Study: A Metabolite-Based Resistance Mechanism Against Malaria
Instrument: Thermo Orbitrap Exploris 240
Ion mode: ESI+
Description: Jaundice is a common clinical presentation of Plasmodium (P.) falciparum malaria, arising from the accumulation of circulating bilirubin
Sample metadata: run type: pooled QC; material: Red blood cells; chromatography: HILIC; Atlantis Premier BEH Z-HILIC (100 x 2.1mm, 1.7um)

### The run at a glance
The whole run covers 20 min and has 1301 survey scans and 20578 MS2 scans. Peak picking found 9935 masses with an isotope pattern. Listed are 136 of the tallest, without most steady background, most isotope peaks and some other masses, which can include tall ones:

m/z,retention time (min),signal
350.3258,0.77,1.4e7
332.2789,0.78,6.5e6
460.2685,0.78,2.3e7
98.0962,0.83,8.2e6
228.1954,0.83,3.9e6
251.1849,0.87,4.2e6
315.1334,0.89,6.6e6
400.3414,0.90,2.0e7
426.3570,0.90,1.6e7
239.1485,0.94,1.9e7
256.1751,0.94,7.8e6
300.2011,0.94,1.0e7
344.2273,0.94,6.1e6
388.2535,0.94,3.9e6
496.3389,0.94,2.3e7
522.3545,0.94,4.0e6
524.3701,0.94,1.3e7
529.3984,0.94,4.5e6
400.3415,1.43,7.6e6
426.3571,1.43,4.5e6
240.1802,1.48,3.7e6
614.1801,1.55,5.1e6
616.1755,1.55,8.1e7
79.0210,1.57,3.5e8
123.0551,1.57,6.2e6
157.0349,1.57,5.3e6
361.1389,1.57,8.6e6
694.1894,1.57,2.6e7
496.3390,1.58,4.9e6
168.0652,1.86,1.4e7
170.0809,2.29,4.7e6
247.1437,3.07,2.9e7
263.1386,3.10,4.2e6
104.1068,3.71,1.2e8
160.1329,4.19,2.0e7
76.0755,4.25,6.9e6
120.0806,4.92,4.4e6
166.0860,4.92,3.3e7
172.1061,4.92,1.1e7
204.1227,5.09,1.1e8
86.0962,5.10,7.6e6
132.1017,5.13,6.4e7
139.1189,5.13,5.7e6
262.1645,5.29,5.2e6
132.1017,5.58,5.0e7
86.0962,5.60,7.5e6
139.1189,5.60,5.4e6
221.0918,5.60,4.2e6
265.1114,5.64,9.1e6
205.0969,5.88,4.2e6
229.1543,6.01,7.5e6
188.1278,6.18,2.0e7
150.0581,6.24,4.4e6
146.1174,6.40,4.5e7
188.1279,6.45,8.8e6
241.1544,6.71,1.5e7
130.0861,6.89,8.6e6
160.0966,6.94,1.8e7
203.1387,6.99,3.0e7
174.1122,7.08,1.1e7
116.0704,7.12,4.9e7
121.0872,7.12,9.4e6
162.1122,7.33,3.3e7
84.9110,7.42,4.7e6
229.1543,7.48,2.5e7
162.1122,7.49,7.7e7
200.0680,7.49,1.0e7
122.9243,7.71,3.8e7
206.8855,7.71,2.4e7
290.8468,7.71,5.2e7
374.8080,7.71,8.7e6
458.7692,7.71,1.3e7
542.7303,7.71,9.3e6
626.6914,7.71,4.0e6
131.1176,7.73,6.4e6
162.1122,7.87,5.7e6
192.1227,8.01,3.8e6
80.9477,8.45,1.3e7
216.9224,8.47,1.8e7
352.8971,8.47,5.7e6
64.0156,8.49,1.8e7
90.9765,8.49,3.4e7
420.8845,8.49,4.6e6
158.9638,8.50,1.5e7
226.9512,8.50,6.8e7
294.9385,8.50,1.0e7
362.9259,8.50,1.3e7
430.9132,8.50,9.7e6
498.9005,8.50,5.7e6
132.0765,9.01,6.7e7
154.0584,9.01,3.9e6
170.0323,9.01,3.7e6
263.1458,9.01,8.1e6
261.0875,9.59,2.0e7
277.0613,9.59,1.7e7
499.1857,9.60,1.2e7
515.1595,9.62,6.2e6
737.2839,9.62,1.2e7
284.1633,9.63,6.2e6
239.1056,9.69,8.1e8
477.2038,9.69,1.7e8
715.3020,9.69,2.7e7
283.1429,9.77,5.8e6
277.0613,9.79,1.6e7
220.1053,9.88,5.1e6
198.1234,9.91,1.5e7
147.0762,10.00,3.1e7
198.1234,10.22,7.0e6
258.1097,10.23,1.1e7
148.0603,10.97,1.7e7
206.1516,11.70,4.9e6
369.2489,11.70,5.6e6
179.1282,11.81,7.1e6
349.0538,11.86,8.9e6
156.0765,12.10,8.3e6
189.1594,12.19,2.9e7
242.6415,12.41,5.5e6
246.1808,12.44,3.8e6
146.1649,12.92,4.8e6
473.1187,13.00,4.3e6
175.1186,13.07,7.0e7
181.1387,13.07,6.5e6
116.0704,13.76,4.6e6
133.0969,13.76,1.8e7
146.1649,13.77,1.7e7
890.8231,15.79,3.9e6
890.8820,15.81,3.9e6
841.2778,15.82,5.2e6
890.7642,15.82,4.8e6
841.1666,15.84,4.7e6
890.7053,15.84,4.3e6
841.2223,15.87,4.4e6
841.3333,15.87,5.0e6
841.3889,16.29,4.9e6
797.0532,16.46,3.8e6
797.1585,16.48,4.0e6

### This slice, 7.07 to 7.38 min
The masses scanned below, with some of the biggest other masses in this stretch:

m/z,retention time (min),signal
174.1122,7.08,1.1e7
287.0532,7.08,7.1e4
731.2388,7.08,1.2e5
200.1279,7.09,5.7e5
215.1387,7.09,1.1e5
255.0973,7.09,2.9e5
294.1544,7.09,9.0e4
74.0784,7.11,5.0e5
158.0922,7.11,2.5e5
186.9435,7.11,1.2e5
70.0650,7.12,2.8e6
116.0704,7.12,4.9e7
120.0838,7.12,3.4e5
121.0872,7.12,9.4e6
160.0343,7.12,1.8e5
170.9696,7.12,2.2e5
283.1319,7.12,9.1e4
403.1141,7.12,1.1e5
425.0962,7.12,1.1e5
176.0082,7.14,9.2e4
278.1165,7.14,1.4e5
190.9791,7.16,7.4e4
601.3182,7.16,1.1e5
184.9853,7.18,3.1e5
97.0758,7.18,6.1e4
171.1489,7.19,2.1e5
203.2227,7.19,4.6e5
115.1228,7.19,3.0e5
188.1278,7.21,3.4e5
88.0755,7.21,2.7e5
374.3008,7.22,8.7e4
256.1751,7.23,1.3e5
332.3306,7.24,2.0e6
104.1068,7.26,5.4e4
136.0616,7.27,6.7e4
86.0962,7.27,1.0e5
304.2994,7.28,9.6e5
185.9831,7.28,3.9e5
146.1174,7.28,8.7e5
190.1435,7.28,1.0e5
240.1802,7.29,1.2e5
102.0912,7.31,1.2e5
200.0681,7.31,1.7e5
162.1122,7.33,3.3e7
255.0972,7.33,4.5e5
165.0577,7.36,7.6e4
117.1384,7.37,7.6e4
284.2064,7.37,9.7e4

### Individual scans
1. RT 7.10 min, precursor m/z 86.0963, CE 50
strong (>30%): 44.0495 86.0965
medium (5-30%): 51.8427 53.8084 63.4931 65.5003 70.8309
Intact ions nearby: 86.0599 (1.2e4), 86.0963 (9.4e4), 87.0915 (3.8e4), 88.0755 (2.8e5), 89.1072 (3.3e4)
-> Ion formula C5H12N+; adduct and structure open. A better scan would help confirm this.

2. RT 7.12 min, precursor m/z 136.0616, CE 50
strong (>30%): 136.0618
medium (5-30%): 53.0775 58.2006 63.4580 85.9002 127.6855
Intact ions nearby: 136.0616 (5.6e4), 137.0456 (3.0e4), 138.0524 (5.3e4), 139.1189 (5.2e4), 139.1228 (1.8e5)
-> Ion formula probably C5H6N5+. A better scan would help confirm this.

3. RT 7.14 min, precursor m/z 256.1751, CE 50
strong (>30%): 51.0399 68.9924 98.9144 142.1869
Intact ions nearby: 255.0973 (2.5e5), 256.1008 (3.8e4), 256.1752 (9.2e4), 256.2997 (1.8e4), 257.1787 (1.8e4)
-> Ion formula probably C10H26NO6+. This ion alone may not settle the call. Much of the strong signal is not assigned to this ion.

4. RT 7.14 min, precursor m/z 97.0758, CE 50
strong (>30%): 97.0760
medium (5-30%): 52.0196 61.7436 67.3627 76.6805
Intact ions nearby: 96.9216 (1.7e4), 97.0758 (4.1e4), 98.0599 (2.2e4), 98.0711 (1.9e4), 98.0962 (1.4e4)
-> Ion formula C5H9N2+; adduct and structure open. A better scan would help confirm this.

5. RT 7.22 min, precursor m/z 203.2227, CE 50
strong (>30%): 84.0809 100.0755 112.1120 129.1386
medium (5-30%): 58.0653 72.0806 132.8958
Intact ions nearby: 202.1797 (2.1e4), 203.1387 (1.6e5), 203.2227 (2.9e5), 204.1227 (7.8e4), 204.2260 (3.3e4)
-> [M+H]+ of C10H26N4, probably Spermine, NCCCNCCCCNCCCN.

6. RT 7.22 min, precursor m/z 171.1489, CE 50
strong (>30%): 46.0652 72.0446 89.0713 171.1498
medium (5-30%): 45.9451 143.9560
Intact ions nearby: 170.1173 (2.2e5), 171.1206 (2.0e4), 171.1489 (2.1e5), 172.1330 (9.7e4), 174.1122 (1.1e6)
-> Ion C9H19N2O+, likely [M+H]+ of C9H18N2O; structure open. Confidence 0.72. Class: Organic carbonic acids and derivatives.
Ranked candidates for C9H18N2O [M+H]+: 3-Cyclohexyl-1,1-dimethylurea, CN(C)C(=O)NC1CCCCC1 (15%); something else (85%)
Fragment ions: m/z 46.0652 C2H8N+; m/z 72.0446 C3H6NO+ loss of C6H13N; m/z 89.0713 C3H9N2O+ loss of C6H10; m/z 171.1498 C9H19N2O+ precursor

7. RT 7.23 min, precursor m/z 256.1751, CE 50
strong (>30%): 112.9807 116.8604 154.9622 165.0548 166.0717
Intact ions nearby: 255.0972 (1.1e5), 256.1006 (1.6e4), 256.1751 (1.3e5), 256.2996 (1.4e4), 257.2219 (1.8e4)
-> Ion formula probably C10H26NO6+. This ion alone may not settle the call. Much of the strong signal is not assigned to this ion.

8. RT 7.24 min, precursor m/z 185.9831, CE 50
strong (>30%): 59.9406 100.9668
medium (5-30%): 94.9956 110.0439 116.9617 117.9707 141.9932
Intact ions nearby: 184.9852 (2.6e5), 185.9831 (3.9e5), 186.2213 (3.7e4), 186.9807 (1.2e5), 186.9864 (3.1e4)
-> Likely inorganic or metal-containing ion. Confidence 0.80.

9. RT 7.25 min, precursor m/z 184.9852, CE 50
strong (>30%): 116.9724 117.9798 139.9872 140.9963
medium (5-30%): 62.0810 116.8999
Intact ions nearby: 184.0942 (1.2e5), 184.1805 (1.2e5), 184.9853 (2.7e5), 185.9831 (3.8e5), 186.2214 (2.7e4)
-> Likely inorganic or metal-containing ion. Confidence 0.80.

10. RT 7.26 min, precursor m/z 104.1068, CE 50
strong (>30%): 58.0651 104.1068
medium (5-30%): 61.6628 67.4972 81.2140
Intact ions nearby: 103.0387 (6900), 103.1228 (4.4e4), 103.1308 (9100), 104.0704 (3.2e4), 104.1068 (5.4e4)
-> Ion formula C5H14NO+; adduct and structure open. Confidence 0.98. Class: Organonitrogen compounds. A better scan would help confirm this.
Fragment ions: m/z 58.0651 C3H8N+ loss of C2H6O; m/z 104.1068 C5H14NO+ precursor

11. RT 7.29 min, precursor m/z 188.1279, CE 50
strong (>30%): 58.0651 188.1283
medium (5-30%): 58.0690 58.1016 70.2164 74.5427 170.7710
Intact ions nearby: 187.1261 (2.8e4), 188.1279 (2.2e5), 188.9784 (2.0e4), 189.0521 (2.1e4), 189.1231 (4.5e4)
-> Ion formula probably C9H18NO3+.

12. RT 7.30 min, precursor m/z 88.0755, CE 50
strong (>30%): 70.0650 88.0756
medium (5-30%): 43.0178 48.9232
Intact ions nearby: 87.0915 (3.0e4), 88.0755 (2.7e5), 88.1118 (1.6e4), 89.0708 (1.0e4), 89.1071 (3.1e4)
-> Ion C4H10NO+, likely [M+H]+ of C4H9NO; structure open. Confidence 0.85.
Ranked candidates for C4H9NO [M+H]+: 2-(1-Aziridinyl)ethanol, OCCN1CC1 (12%); something else (88%)
Fragment ions: m/z 43.0178 C2H3O+ loss of C2H7N; m/z 70.0650 C4H8N+ loss of H2O; m/z 88.0756 C4H10NO+ precursor

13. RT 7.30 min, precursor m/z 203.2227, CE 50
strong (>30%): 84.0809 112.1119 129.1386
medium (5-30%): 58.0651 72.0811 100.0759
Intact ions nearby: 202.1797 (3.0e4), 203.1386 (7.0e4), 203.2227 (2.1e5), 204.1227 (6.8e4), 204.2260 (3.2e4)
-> [M+H]+, C10H26N4, NCCCNCCCCNCCCN, Spermine [level 2]. (Organic nitrogen compounds / Organonitrogen compounds).
Fragment ions: m/z 58.0651 C3H8N+; m/z 72.0811 C4H10N+; m/z 84.0809 C5H10N+; m/z 129.1386 C7H17N2+ (*CCCCNCCCN)

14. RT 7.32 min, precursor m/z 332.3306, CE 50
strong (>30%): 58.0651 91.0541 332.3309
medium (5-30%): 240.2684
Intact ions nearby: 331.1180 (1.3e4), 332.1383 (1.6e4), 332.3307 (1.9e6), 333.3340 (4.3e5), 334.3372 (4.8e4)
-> Benzyl-dimethyl-tetradecylammonium, CCCCCCCCCCCCCC[N+](C)(C)Cc1ccccc1 or a close isomer (C23H42N, [M]+). Confidence 0.97. Class: Benzene and substituted derivatives.
Fragment ions: m/z 58.0651 C3H8N+; m/z 91.0541 C7H7+; m/z 240.2684 C16H34N+ loss of C7H8; m/z 332.3309 C23H42N+ precursor

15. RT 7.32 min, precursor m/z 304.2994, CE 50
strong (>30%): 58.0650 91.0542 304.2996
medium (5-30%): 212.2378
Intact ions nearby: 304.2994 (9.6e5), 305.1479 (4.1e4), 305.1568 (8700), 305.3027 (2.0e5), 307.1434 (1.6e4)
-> Benzododecinium, CCCCCCCCCCCC[N+](C)(C)Cc1ccccc1 or a close isomer (C21H38N, [M]+). Confidence 0.97. Class: Benzene and substituted derivatives.
Fragment ions: m/z 58.0650 C3H8N+; m/z 91.0542 C7H7+; m/z 212.2378 C14H30N+ loss of C7H8; m/z 304.2996 C21H38N+ precursor

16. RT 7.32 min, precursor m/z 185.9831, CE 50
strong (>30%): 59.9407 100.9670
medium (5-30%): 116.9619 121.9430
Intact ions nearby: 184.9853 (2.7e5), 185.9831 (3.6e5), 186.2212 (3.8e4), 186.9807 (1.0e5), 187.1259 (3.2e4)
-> Likely inorganic or metal-containing ion. A better scan would help confirm this. Confidence 0.78.

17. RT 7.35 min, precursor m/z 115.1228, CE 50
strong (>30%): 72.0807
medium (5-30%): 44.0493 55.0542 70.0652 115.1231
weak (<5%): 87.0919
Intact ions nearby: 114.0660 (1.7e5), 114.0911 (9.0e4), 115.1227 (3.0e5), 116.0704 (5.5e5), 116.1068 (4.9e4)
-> Ion C6H15N2+, likely [M+H]+ of C6H14N2; structure open. Confidence 0.74.
Ranked candidates for C6H14N2 [M+H]+: 2,4,5-trimethylimidazolidine, CC1NC(C)C(C)N1 (5%); 2-methyl-1,3-diazepane, CC1NCCCCN1 (4%); N'-ethenylbutane-1,4-diamine, C=CNCCCCN (4%); 2-(aziridin-1-yl)-2-methylpropan-1-amine, CC(C)(CN)N1CC1 (3%); something else (84%)
Fragment ions: m/z 44.0493 C2H6N+ loss of C4H9N; m/z 55.0542 C4H7+ loss of C2H8N2; m/z 70.0652 C4H8N+ loss of C2H7N; m/z 72.0807 C4H10N+ loss of C2H5N; m/z 87.0919 C4H11N2+ loss of C2H4; m/z 115.1231 C6H15N2+ precursor

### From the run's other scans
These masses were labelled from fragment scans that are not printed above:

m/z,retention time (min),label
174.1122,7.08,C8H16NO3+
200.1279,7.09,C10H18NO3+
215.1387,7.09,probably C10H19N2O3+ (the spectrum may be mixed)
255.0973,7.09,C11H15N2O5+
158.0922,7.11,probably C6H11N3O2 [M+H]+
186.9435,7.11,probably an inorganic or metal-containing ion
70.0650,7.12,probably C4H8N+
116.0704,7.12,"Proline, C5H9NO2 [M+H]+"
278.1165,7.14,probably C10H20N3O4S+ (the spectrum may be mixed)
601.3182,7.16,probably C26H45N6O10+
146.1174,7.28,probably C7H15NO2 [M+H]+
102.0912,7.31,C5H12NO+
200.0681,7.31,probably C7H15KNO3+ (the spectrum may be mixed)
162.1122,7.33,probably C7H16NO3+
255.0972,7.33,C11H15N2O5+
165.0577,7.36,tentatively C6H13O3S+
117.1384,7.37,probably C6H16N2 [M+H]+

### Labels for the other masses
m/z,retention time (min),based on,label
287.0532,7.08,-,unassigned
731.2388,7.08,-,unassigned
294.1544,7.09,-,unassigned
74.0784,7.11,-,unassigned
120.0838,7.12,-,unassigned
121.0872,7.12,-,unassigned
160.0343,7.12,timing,probably [M+2Na-H]+ of the molecule that gives 116.0704 (Proline)
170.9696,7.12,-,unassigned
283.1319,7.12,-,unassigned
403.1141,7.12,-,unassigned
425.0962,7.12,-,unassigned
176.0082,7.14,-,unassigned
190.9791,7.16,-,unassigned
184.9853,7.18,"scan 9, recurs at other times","probably an inorganic or metal-containing ion (perhaps background, or a peak's tail)"
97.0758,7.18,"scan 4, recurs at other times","probably C5H9N2+ (perhaps background, or a peak's tail)"
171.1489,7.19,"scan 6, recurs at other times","probably C9H18N2O [M+H]+ (perhaps background, or a peak's tail)"
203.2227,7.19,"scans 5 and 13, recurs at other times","likely Spermine, C10H26N4 [M+H]+ (perhaps background, or a peak's tail)"
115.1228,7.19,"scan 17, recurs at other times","probably C6H14N2 [M+H]+ (perhaps background, or a peak's tail)"
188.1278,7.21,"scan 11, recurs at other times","tentatively C9H18NO3+ (perhaps background, or a peak's tail)"
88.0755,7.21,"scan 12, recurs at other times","probably C4H9NO [M+H]+ (perhaps background, or a peak's tail)"
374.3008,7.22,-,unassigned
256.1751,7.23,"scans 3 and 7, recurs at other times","tentatively C10H26NO6+ (the spectrum may be mixed) (perhaps background, or a peak's tail)"
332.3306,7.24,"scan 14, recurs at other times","Benzyl-dimethyl-tetradecylammonium or an isomer, C23H42N [M]+, usually a lab contaminant (perhaps background, or a peak's tail)"
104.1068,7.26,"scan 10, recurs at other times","probably C5H14NO+ (perhaps background, or a peak's tail)"
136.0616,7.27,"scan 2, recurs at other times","tentatively C5H6N5+ (perhaps background, or a peak's tail)"
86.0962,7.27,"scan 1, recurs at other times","probably C5H12N+ (perhaps background, or a peak's tail)"
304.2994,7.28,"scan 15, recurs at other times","Benzododecinium or an isomer, C21H38N [M]+, usually a lab contaminant (perhaps background, or a peak's tail)"
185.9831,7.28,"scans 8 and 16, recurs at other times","probably an inorganic or metal-containing ion (perhaps background, or a peak's tail)"
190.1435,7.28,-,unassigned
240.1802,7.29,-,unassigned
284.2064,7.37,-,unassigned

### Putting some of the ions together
- At 7.12 min, 2 masses probably come from one molecule, Proline (C5H9NO2): 116.0704 [M+H]+ and 160.0343 [M+2Na-H]+.